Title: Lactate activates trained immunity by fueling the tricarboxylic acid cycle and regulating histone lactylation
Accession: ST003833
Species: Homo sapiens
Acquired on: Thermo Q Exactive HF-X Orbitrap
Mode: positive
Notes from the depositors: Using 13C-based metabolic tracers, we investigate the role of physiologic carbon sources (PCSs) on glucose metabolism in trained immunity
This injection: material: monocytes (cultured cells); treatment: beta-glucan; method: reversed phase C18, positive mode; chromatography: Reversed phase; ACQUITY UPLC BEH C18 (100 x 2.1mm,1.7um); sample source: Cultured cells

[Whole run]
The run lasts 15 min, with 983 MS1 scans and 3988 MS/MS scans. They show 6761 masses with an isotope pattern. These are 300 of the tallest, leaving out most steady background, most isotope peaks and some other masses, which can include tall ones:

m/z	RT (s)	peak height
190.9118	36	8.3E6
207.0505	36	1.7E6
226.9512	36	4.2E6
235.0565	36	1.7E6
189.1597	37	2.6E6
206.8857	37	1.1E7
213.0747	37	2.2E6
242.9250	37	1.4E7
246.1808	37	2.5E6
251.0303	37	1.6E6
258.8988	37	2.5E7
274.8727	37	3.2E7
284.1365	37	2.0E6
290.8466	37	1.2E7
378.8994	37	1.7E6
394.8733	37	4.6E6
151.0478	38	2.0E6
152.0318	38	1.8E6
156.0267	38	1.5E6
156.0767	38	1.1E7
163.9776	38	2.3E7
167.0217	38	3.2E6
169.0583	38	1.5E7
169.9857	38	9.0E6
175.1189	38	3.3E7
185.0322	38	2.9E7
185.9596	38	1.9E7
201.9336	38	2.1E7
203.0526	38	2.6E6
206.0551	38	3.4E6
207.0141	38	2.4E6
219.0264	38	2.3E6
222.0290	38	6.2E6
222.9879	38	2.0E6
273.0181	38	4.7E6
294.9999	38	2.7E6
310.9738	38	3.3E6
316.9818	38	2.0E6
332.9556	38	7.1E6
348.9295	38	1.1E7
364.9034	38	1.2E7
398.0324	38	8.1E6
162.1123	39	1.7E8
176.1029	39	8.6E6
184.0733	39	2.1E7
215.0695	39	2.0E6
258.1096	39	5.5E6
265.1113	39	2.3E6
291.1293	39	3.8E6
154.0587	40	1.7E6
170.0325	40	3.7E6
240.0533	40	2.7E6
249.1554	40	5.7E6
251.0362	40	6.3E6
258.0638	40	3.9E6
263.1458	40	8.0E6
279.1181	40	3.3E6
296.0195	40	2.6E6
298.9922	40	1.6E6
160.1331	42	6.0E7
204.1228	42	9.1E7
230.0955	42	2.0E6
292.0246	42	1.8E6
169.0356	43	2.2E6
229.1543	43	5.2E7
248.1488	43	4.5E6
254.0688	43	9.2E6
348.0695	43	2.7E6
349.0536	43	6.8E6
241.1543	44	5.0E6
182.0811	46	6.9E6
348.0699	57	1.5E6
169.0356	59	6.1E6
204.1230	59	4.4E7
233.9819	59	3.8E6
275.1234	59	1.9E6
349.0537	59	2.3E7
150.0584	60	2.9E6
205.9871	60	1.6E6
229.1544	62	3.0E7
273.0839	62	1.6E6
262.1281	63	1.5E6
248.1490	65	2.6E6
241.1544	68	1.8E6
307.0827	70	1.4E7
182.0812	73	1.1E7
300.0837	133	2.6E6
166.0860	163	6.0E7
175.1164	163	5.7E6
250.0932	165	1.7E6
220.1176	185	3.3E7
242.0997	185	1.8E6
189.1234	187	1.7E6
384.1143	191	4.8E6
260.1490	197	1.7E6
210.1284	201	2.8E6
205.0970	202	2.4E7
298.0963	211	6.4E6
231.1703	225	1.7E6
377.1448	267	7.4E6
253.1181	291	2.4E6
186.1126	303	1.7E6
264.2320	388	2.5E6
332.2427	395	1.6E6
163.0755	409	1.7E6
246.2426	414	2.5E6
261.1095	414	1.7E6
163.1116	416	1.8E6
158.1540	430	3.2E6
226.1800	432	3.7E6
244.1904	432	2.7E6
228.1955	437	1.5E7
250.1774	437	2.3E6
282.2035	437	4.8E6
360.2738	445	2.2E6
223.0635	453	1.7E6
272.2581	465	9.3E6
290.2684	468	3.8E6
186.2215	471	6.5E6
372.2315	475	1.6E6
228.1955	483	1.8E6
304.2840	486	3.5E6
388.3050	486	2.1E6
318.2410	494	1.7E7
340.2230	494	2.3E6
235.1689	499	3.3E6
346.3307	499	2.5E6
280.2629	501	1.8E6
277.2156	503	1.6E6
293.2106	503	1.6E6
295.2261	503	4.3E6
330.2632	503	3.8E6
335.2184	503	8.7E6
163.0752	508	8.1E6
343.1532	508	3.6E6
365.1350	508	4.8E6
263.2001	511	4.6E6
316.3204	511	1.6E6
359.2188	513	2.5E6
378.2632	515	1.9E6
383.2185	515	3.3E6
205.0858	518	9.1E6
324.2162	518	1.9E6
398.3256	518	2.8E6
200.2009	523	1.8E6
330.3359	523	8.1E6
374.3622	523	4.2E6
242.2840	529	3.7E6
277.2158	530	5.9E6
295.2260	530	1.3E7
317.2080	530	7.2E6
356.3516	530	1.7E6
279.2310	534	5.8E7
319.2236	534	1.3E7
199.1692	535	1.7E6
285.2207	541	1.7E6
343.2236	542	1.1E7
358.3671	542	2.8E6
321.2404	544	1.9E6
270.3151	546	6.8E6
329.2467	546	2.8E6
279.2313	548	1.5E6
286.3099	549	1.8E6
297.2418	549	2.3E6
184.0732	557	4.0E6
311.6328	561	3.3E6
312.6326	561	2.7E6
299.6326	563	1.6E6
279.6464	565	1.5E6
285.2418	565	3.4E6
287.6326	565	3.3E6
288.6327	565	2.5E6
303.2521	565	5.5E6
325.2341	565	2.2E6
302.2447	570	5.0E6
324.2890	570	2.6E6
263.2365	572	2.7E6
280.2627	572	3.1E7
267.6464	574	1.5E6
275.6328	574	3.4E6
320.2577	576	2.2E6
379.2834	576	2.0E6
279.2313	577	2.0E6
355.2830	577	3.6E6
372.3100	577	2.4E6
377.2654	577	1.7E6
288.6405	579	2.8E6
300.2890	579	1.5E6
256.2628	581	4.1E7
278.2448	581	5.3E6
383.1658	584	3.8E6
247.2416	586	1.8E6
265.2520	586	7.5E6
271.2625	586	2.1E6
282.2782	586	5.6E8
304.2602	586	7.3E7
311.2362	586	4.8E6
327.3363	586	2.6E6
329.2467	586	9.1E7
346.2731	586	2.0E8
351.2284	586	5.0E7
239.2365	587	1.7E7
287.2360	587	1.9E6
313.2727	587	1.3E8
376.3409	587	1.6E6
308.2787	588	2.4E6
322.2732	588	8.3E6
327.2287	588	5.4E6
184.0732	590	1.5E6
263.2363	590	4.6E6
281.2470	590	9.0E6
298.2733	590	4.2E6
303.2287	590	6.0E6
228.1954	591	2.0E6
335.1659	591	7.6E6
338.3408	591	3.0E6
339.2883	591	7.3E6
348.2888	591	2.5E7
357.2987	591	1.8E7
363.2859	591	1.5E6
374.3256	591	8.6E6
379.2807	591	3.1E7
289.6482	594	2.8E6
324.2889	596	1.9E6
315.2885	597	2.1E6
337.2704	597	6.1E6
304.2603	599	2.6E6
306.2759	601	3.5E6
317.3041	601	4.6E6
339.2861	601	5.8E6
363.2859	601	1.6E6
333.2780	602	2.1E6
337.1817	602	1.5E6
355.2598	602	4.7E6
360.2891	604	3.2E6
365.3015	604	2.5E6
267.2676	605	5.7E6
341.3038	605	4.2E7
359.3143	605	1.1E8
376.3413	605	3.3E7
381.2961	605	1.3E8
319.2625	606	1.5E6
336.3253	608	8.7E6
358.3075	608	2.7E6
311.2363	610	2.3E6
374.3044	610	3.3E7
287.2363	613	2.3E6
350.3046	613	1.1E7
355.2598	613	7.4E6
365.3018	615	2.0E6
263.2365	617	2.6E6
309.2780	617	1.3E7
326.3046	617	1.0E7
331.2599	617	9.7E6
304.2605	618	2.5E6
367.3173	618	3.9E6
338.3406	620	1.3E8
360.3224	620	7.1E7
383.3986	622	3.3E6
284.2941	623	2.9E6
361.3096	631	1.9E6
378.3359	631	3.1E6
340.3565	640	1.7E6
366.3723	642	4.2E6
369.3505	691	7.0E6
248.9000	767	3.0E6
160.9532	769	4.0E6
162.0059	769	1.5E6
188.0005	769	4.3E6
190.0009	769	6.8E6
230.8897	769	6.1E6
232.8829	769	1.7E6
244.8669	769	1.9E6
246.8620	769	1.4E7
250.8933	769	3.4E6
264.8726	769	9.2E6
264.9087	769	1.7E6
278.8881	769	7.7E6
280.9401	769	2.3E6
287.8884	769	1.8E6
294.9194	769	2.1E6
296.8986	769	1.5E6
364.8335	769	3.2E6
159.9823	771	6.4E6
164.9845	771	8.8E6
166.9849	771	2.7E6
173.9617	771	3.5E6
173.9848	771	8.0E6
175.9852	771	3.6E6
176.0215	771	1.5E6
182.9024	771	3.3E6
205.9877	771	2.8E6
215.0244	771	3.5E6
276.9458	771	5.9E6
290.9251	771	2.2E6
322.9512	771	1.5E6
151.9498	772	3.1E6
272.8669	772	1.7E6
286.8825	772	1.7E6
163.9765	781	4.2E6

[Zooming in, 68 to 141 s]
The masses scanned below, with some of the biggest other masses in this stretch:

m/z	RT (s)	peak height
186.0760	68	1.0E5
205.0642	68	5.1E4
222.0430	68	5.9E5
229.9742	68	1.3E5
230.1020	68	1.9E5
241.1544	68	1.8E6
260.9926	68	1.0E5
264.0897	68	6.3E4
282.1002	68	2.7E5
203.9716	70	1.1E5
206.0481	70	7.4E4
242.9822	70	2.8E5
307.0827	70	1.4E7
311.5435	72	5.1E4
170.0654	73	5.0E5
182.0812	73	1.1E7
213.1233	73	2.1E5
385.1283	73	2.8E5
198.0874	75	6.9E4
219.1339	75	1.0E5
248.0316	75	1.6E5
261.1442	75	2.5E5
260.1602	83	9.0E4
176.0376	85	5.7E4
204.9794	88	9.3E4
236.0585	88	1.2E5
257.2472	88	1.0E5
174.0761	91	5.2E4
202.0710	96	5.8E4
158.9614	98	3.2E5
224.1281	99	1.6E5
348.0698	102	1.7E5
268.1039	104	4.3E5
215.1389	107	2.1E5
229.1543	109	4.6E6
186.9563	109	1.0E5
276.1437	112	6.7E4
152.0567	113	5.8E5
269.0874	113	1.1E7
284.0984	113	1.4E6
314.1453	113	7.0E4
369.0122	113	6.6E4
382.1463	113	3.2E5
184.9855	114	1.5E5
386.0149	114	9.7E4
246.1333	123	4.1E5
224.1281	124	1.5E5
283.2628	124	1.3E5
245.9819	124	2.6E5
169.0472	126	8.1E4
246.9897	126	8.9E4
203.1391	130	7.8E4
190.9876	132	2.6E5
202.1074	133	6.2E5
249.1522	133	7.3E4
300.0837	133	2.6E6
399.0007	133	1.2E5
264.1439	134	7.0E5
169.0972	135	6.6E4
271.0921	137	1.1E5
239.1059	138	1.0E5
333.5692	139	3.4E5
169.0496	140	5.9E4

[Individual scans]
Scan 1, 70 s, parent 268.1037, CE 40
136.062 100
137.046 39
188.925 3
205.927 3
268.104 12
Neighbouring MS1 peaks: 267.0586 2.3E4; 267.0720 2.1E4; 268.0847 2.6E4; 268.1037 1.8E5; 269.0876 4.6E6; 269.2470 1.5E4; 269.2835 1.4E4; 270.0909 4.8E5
Best structure, with high confidence: Adenosine, Nc1ncnc2c1ncn2C1OC(CO)C(O)C1O (C10H13N5O4, [M+H]+). Class: Purine nucleosides.
Possible structures for C10H13N5O4 [M+H]+ (probability):
Adenosine, Nc1ncnc2c1ncn2C1OC(CO)C(O)C1O 0.91
none of these 0.09
Assigned peaks:
m/z 136.062 C5H6N5+ protonated adenine
m/z 137.046 C5H5N4O+
m/z 268.104 C10H14N5O4+ (precursor)

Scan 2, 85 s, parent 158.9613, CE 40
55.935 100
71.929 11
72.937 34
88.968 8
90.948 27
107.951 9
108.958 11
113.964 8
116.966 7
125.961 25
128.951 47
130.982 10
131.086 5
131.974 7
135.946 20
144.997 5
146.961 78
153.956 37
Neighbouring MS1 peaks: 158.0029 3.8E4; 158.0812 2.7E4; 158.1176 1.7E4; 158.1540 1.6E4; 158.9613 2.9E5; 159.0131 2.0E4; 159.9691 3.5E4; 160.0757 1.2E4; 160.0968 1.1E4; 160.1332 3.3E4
Likely salt cluster ion.

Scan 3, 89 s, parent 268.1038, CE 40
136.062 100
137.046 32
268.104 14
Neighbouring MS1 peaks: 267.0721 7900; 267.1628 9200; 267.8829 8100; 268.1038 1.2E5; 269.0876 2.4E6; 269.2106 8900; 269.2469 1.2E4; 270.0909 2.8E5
Best structure, with high confidence: Adenosine, Nc1ncnc2c1ncn2C1OC(CO)C(O)C1O (C10H13N5O4, [M+H]+). Class: Purine nucleosides.
Possible structures for C10H13N5O4 [M+H]+ (probability):
Adenosine, Nc1ncnc2c1ncn2C1OC(CO)C(O)C1O 0.92
none of these 0.08
Assigned peaks:
m/z 136.062 C5H6N5+ protonated adenine
m/z 137.046 C5H5N4O+
m/z 268.104 C10H14N5O4+ (precursor)

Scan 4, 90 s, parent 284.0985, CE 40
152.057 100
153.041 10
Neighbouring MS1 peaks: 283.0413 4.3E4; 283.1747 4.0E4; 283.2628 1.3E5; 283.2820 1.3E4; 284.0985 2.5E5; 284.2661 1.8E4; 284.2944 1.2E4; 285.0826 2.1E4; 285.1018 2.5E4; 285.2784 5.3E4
Tentatively Guanosine, Nc1nc2c(ncn2C2OC(CO)C(O)C2O)c(=O)[nH]1 or a related isomer (C10H13N5O5, [M+H]+). Class: Purine nucleosides.
Possible structures for C10H13N5O5 [M+H]+ (probability):
Guanosine, Nc1nc2c(ncn2C2OC(CO)C(O)C2O)c(=O)[nH]1 0.18
none of these 0.82
Assigned peaks:
m/z 152.057 C5H6N5O+
m/z 153.041 C5H5N4O2+

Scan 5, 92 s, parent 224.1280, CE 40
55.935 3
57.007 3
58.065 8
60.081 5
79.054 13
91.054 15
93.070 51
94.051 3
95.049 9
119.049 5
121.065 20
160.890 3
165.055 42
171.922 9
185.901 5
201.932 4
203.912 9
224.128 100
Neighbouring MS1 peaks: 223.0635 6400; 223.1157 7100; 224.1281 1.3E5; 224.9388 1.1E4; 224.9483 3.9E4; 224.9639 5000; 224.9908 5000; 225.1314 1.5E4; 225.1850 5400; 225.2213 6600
Ion formula C12H18NO3+; adduct and structure open.
Possible structures for C12H18NO3 [M]+ (probability):
tyrosine betaine, C[N+](C)(C)C(Cc1ccc(O)cc1)C(=O)O 0.10
C[N+](C)(C)CC(OC(=O)O)c1ccccc1 (in silico) 0.05
none of these 0.85
Assigned peaks:
m/z 58.065 C3H8N+
m/z 60.081 C3H10N+
m/z 79.054 C6H7+
m/z 91.054 C7H7+
m/z 93.070 C7H9+
m/z 95.049 C6H7O+
m/z 119.049 C8H7O+
m/z 121.065 C8H9O+
m/z 165.055 C9H9O3+ loss of C3H9N
m/z 224.128 C12H18NO3+ (precursor)

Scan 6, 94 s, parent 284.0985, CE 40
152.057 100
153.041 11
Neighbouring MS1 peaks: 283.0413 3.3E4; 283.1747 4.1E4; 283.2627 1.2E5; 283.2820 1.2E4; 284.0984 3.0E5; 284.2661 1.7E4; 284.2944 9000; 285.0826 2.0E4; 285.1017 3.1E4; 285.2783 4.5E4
[M+H]+ of Guanosine (C10H13N5O5); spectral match. Nc1nc(=O)c2ncn(C3OC(CO)C(O)C3O)c2[nH]1 The spectrum does not separate it from 9-pentofuranosyl-9H-purin-6-amine 1-oxide (N=c1c2ncn(C3OC(CO)C(O)C3O)c2ncn1O). Belongs to Nucleosides, nucleotides, and analogues / Purine nucleosides.
Assigned peaks:
m/z 152.057 C5H6N5O+
m/z 153.041 C5H5N4O2+

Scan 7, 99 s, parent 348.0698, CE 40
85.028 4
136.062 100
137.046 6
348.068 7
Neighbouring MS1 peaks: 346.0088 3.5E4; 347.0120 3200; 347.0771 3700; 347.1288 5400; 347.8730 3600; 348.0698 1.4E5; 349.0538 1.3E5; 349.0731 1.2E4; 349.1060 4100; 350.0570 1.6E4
Neutral formula C10H14N5O7P ([M+H]+); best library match adenosine 5'-monophosphate, SMILES Nc1ncnc2c1ncn2C1OC(COP(=O)(O)O)C(O)C1O. Ambiguous: 3'-AMP (Nc1ncnc2c1ncn2C1OC(CO)C(OP(=O)(O)O)C1O) fits too. Compound class: Purine nucleotides.
Assigned peaks:
m/z 136.062 C5H6N5+
m/z 137.046 C5H5N4O+
m/z 348.068 C10H15N5O7P+ (precursor)

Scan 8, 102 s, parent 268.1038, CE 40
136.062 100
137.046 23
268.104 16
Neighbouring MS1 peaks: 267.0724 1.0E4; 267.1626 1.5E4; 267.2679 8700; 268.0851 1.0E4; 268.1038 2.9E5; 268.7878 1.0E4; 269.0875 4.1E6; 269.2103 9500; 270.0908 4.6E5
C10H14N5O4+; most likely C10H13N5O4 as [M+H]+. No structure assigned.
Possible structures for C10H13N5O4 [M+H]+ (probability):
Adenosine, Nc1ncnc2c1ncn2C1OC(CO)C(O)C1O 0.32
none of these 0.68
Assigned peaks:
m/z 136.062 C5H6N5+
m/z 137.046 C5H5N4O+
m/z 268.104 C10H14N5O4+ (precursor)

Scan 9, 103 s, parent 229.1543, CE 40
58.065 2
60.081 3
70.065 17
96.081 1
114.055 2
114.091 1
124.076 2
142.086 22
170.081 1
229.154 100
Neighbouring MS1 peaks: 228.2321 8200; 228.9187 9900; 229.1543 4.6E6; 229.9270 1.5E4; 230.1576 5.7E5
[M]+ of C11H21N2O3, probably Tmap, CC(C(=O)N1CCCC1C(=O)[O-])[N+](C)(C)C. Class: Carboxylic acids and derivatives.
Possible structures for C11H20N2O3 [M]+ (probability):
Tmap, CC(C(=O)N1CCCC1C(=O)[O-])[N+](C)(C)C 0.71
none of these 0.29
Assigned peaks:
m/z 58.065 C3H8N+
m/z 60.081 C3H10N+ protonated trimethylamine
m/z 70.065 C4H8N+ pyrrolinium (proline/pyrrolidine immonium)
m/z 114.055 C5H8NO2+
m/z 114.091 C6H12NO+
m/z 124.076 C7H10NO+
m/z 142.086 C7H12NO2+ loss of C4H9NO
m/z 170.081 C8H12NO3+ loss of C3H9N
m/z 229.154 C11H21N2O3+ (precursor)

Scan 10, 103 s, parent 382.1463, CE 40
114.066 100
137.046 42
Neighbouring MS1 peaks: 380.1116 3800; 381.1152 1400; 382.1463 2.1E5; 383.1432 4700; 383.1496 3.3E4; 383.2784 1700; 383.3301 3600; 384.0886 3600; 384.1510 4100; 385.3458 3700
Small ions: 114.066 C4H8N3O+. Ranked ion formulas (unconfirmed): C14H20N7O6+, score 0.34.

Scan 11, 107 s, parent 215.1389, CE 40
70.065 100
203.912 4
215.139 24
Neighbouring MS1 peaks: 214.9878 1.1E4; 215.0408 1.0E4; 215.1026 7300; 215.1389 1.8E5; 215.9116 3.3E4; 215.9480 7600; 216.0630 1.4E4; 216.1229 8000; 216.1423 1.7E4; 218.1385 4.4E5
C10H19N2O3+; most likely C10H18N2O3 as [M+H]+. No structure assigned. Class: Carboxylic acids and derivatives. A better scan would help confirm this.
Possible structures for C10H18N2O3 [M+H]+ (probability):
H-Pro-Val-OH, CC(C)C(NC(=O)C1CCCN1)C(=O)O 0.19
none of these 0.81
Assigned peaks:
m/z 70.065 C4H8N+
m/z 215.139 C10H19N2O3+ (precursor)

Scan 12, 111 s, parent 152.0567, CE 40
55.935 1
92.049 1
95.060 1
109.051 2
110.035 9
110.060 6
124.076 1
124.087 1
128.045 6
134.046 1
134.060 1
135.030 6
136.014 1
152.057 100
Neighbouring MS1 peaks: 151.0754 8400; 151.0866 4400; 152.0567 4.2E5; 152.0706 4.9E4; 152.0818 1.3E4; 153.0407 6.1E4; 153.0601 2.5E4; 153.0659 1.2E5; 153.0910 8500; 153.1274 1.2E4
This mass peaks at the same time as that of scan 6, whose fragments include this mass, so it may be a piece formed before the scan. From this scan alone: Ion formula C5H6N5O+; adduct and structure open. A better scan would help confirm this.
Assigned peaks:
m/z 109.051 C4H5N4+ loss of HNCO
m/z 110.035 C4H4N3O+ loss of CH2N2
m/z 134.046 C5H4N5+ loss of H2O
m/z 135.030 C5H3N4O+ loss of NH3
m/z 152.057 C5H6N5O+ (precursor)

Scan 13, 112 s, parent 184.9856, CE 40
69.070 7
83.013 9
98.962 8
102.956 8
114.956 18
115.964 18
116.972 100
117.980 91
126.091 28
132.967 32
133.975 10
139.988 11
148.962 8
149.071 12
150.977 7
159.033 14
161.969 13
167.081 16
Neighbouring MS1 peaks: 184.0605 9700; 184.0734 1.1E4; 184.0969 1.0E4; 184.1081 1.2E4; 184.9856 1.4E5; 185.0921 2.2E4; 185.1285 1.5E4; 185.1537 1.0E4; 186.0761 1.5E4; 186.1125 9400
Likely inorganic or metal-containing ion.

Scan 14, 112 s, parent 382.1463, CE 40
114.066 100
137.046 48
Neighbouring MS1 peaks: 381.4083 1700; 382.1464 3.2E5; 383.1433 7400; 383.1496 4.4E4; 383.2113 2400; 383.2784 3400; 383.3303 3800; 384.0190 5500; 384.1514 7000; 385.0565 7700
Small ions: 137.046 C5H5N4O+, 114.066 C4H8N3O+. Ranked ion formulas (unconfirmed): C14H20N7O6+, score 0.25.

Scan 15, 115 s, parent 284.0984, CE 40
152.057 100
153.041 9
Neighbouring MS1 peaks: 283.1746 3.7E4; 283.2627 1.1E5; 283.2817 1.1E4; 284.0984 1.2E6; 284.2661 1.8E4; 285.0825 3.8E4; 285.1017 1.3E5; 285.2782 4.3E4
C10H14N5O5+; most likely C10H13N5O5 as [M+H]+. No structure assigned. Class: Purine nucleosides.
Possible structures for C10H13N5O5 [M+H]+ (probability):
Guanosine, Nc1nc2c(ncn2C2OC(CO)C(O)C2O)c(=O)[nH]1 0.43
none of these 0.57
Assigned peaks:
m/z 152.057 C5H6N5O+
m/z 153.041 C5H5N4O2+

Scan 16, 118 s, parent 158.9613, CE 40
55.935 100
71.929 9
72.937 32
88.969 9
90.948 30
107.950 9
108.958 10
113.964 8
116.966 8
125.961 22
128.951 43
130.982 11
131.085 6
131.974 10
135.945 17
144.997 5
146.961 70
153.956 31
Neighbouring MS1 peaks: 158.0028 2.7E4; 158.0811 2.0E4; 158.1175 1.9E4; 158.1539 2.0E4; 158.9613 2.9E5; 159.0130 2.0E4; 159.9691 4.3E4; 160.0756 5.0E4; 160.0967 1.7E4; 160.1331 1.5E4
Likely salt cluster ion.

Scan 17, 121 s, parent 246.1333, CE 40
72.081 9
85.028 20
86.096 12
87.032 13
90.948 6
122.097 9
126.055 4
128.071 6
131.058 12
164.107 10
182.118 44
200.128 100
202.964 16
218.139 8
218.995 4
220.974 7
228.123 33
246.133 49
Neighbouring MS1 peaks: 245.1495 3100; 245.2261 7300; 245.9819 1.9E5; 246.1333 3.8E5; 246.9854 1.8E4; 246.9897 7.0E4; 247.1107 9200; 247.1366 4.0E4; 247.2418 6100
Ion formula C11H20NO5+; adduct and structure open. Class: Carboxylic acids and derivatives.
Assigned peaks:
m/z 72.081 C4H10N+
m/z 85.028 C4H5O2+
m/z 86.096 C5H12N+
m/z 122.097 C8H12N+
m/z 126.055 C6H8NO2+
m/z 128.071 C6H10NO2+
m/z 164.107 C10H14NO+
m/z 182.118 C10H16NO2+ loss of CH2O2 + H2O
m/z 200.128 C10H18NO3+ loss of CH2O2
m/z 218.139 C10H20NO4+ loss of CO
m/z 228.123 C11H18NO4+ loss of H2O
m/z 246.133 C11H20NO5+ (precursor)

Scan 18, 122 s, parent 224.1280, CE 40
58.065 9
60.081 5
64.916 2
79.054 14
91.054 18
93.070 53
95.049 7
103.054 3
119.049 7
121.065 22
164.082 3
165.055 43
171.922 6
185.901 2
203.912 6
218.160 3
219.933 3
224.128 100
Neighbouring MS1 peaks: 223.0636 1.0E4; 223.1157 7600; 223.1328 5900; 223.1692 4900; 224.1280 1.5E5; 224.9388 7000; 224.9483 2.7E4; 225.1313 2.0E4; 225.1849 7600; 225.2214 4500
Ion formula C12H18NO3+; adduct and structure open.
Possible structures for C12H18NO3 [M]+ (probability):
tyrosine betaine, C[N+](C)(C)C(Cc1ccc(O)cc1)C(=O)O 0.10
C[N+](C)(C)CC(OC(=O)O)c1ccccc1 (in silico) 0.05
none of these 0.85
Assigned peaks:
m/z 58.065 C3H8N+
m/z 60.081 C3H10N+
m/z 79.054 C6H7+
m/z 91.054 C7H7+
m/z 93.070 C7H9+
m/z 95.049 C6H7O+
m/z 103.054 C8H7+
m/z 119.049 C8H7O+
m/z 121.065 C8H9O+
m/z 165.055 C9H9O3+ loss of C3H9N
m/z 224.128 C12H18NO3+ (precursor)

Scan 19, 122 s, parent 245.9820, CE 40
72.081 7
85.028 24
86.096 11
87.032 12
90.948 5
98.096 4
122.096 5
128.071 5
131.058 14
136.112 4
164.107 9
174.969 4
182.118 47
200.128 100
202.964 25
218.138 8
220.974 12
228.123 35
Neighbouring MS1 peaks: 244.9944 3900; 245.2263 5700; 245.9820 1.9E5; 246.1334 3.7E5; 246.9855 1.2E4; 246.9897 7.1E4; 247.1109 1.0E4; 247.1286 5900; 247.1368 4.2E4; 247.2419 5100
No confident match or formula. The spectrum may be mixed.

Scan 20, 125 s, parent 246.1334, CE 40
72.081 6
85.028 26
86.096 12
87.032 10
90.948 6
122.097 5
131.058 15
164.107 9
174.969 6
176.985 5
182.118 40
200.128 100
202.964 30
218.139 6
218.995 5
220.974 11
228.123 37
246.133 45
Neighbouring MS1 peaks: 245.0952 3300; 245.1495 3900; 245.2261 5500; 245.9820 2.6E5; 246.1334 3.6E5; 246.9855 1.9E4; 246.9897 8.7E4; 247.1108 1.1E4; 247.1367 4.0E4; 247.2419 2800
Ion formula C11H20NO5+; adduct and structure open. Class: Carboxylic acids and derivatives.
Assigned peaks:
m/z 72.081 C4H10N+
m/z 85.028 C4H5O2+
m/z 86.096 C5H12N+
m/z 122.097 C8H12N+
m/z 164.107 C10H14NO+
m/z 182.118 C10H16NO2+ loss of CH2O2 + H2O
m/z 200.128 C10H18NO3+ loss of CH2O2
m/z 218.139 C10H20NO4+ loss of CO
m/z 228.123 C11H18NO4+ loss of H2O
m/z 246.133 C11H20NO5+ (precursor)

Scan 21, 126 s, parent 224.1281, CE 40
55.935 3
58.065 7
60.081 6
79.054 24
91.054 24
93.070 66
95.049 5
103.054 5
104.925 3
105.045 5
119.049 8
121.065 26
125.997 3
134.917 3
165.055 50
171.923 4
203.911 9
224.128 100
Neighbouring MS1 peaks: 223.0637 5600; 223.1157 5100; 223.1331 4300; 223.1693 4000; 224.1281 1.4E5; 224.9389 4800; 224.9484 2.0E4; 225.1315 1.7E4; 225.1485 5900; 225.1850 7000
Ion formula C12H18NO3+; adduct and structure open.
Possible structures for C12H18NO3 [M]+ (probability):
tyrosine betaine, C[N+](C)(C)C(Cc1ccc(O)cc1)C(=O)O 0.10
C[N+](C)(C)CC(OC(=O)O)c1ccccc1 (in silico) 0.05
none of these 0.85
Assigned peaks:
m/z 58.065 C3H8N+
m/z 60.081 C3H10N+
m/z 79.054 C6H7+
m/z 91.054 C7H7+
m/z 93.070 C7H9+
m/z 95.049 C6H7O+
m/z 103.054 C8H7+
m/z 119.049 C8H7O+
m/z 121.065 C8H9O+
m/z 165.055 C9H9O3+ loss of C3H9N
m/z 224.128 C12H18NO3+ (precursor)

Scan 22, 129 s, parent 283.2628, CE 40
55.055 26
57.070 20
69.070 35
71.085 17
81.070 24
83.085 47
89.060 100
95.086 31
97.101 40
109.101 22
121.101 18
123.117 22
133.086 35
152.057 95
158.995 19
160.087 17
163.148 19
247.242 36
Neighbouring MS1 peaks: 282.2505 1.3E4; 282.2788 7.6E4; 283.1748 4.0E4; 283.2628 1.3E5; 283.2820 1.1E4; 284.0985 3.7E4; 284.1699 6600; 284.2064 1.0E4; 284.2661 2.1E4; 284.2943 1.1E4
Ion formula C18H35O2+; adduct and structure open.
Assigned peaks:
m/z 55.055 C4H7+
m/z 57.070 C4H9+
m/z 69.070 C5H9+
m/z 71.085 C5H11+
m/z 81.070 C6H9+
m/z 83.085 C6H11+
m/z 95.086 C7H11+
m/z 97.101 C7H13+
m/z 109.101 C8H13+
m/z 121.101 C9H13+
m/z 123.117 C9H15+
m/z 247.242 C18H31+ loss of 2 H2O

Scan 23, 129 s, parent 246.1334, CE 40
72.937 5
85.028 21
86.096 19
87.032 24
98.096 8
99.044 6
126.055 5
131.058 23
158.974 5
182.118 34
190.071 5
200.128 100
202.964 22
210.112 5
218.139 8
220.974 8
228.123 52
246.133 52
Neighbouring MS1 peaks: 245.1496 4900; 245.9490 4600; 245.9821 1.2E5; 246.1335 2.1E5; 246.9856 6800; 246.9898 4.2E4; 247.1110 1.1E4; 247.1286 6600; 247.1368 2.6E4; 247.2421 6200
Ion formula C11H20NO5+; adduct and structure open. Class: Carboxylic acids and derivatives.
Assigned peaks:
m/z 85.028 C4H5O2+
m/z 86.096 C5H12N+
m/z 98.096 C6H12N+
m/z 99.044 C5H7O2+
m/z 126.055 C6H8NO2+
m/z 182.118 C10H16NO2+ loss of CH2O2 + H2O
m/z 190.071 C7H12NO5+ loss of C4H8
m/z 200.128 C10H18NO3+ loss of CH2O2
m/z 210.112 C11H16NO3+ loss of 2 H2O
m/z 218.139 C10H20NO4+ loss of CO
m/z 228.123 C11H18NO4+ loss of H2O
m/z 246.133 C11H20NO5+ (precursor)

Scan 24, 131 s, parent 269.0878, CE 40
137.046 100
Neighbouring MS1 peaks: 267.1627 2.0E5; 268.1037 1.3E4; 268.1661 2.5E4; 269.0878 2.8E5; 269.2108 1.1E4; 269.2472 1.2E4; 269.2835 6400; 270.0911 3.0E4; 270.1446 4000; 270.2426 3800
C10H13N4O5+; most likely C10H12N4O5 as [M+H]+. No structure assigned.
Assigned peaks:
m/z 137.046 C5H5N4O+

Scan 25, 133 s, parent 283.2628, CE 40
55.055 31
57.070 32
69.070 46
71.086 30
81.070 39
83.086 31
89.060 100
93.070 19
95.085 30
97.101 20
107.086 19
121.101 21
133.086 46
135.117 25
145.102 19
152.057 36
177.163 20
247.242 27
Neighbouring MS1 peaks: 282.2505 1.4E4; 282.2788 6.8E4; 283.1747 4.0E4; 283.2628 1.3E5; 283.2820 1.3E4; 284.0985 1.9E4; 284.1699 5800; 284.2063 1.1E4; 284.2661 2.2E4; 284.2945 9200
Ion formula C18H35O2+; adduct and structure open.
Assigned peaks:
m/z 55.055 C4H7+
m/z 57.070 C4H9+
m/z 69.070 C5H9+
m/z 71.086 C5H11+
m/z 81.070 C6H9+
m/z 83.086 C6H11+
m/z 93.070 C7H9+
m/z 95.085 C7H11+
m/z 97.101 C7H13+
m/z 107.086 C8H11+
m/z 121.101 C9H13+
m/z 135.117 C10H15+
m/z 247.242 C18H31+ loss of 2 H2O

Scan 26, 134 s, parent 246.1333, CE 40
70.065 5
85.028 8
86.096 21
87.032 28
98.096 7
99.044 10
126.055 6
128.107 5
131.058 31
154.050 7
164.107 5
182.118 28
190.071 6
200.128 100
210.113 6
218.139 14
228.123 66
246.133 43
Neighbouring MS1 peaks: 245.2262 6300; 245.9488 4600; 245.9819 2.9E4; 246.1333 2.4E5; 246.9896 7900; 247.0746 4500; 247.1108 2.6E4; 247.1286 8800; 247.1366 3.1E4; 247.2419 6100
Ion formula C11H20NO5+; adduct and structure open. Class: Carboxylic acids and derivatives.
Assigned peaks:
m/z 70.065 C4H8N+
m/z 85.028 C4H5O2+
m/z 86.096 C5H12N+
m/z 98.096 C6H12N+
m/z 99.044 C5H7O2+
m/z 126.055 C6H8NO2+
m/z 128.107 C7H14NO+
m/z 164.107 C10H14NO+
m/z 182.118 C10H16NO2+ loss of CH2O2 + H2O
m/z 190.071 C7H12NO5+ loss of C4H8
m/z 200.128 C10H18NO3+ loss of CH2O2
m/z 210.113 C11H16NO3+ loss of 2 H2O
m/z 218.139 C10H20NO4+ loss of CO
m/z 228.123 C11H18NO4+ loss of H2O
m/z 246.133 C11H20NO5+ (precursor)

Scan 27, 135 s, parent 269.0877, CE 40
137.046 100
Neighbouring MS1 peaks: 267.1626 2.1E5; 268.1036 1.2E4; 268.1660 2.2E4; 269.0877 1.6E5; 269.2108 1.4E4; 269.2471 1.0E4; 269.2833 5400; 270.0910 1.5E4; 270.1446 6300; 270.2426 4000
Ion formula C10H13N4O5+; adduct and structure open. A better scan would help confirm this.
Possible structures for C10H12N4O5 [M+H]+ (probability):
Inosine, O=c1nc[nH]c2c1ncn2C1OC(CO)C(O)C1O 0.26
Allopurinol riboside, OCC1OC(n2ncc3c(O)ncnc32)C(O)C1O 0.07
none of these 0.67
Assigned peaks:
m/z 137.046 C5H5N4O+

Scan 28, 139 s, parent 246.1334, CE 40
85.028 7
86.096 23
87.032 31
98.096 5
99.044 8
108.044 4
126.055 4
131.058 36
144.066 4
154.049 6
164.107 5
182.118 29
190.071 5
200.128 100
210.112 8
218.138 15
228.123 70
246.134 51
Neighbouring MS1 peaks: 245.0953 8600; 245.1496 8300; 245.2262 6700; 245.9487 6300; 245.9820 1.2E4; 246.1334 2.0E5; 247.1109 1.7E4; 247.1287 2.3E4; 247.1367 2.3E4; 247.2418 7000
Ion formula C11H20NO5+; adduct and structure open. Class: Carboxylic acids and derivatives.
Assigned peaks:
m/z 85.028 C4H5O2+
m/z 86.096 C5H12N+
m/z 98.096 C6H12N+
m/z 99.044 C5H7O2+
m/z 108.044 C6H6NO+
m/z 126.055 C6H8NO2+
m/z 144.066 C6H10NO3+
m/z 164.107 C10H14NO+
m/z 182.118 C10H16NO2+ loss of CH2O2 + H2O
m/z 190.071 C7H12NO5+ loss of C4H8
m/z 200.128 C10H18NO3+ loss of CH2O2
m/z 210.112 C11H16NO3+ loss of 2 H2O
m/z 218.138 C10H20NO4+ loss of CO
m/z 228.123 C11H18NO4+ loss of H2O
m/z 246.134 C11H20NO5+ (precursor)

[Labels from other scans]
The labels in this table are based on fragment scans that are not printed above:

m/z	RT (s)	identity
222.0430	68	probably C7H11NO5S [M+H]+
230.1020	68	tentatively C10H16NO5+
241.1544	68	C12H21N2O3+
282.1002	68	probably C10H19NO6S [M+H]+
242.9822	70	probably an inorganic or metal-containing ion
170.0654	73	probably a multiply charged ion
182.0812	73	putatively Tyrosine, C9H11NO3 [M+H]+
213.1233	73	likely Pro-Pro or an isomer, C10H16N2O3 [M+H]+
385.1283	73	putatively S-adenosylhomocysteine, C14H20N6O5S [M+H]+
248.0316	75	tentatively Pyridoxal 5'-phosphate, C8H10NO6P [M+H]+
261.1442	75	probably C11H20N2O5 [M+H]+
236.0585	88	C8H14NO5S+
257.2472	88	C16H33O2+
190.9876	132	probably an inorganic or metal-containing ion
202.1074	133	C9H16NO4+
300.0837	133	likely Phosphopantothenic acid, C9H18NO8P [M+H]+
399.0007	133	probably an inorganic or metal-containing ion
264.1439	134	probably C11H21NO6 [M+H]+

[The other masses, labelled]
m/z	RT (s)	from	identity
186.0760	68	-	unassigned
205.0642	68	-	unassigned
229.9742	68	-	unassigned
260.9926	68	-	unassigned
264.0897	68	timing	probably [M+H-H2O]+ of the molecule that gives 282.1002 (C10H19NO6S)
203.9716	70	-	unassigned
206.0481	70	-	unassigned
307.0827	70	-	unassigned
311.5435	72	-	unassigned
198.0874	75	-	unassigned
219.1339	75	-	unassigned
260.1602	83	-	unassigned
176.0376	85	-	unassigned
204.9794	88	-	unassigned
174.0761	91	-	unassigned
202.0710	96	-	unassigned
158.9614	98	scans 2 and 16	probably a salt cluster ion
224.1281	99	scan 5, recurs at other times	C12H18NO3+ (perhaps background, or a peak's tail)
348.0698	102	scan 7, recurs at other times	putatively adenosine 5'-monophosphate or an isomer, C10H14N5O7P [M+H]+ (perhaps background, or a peak's tail)
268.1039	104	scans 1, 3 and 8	Adenosine, C10H13N5O4 [M+H]+
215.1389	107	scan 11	probably C10H18N2O3 [M+H]+
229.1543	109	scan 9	likely Tmap, C11H21N2O3 [M]+
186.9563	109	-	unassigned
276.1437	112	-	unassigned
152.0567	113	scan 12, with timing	C5H6N5O+, probably an in-source fragment of the molecule that gives 284.0984 (putatively Guanosine or an isomer)
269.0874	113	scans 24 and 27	probably C10H12N4O5 [M+H]+
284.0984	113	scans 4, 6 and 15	putatively Guanosine or an isomer, C10H13N5O5 [M+H]+
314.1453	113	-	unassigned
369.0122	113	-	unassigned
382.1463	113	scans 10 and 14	unassigned
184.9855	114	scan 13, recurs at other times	probably an inorganic or metal-containing ion (perhaps background, or a peak's tail)
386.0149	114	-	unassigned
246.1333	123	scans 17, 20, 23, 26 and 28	C11H20NO5+
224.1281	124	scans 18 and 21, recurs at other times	C12H18NO3+ (perhaps background, or a peak's tail)
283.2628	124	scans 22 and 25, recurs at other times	C18H35O2+ (perhaps background, or a peak's tail)
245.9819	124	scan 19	unassigned
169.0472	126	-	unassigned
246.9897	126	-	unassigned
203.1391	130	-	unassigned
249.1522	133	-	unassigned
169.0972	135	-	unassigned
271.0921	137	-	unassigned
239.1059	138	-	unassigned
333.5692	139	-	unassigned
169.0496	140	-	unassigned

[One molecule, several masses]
- At 68 s, 2 masses probably come from one molecule, C10H19NO6S: 282.1002 [M+H]+ and 264.0897 [M+H-H2O]+.
- At 113 s, 2 masses probably come from one molecule, putatively Guanosine or an isomer (C10H13N5O5): 284.0984 [M+H]+ and 152.0567 fragment.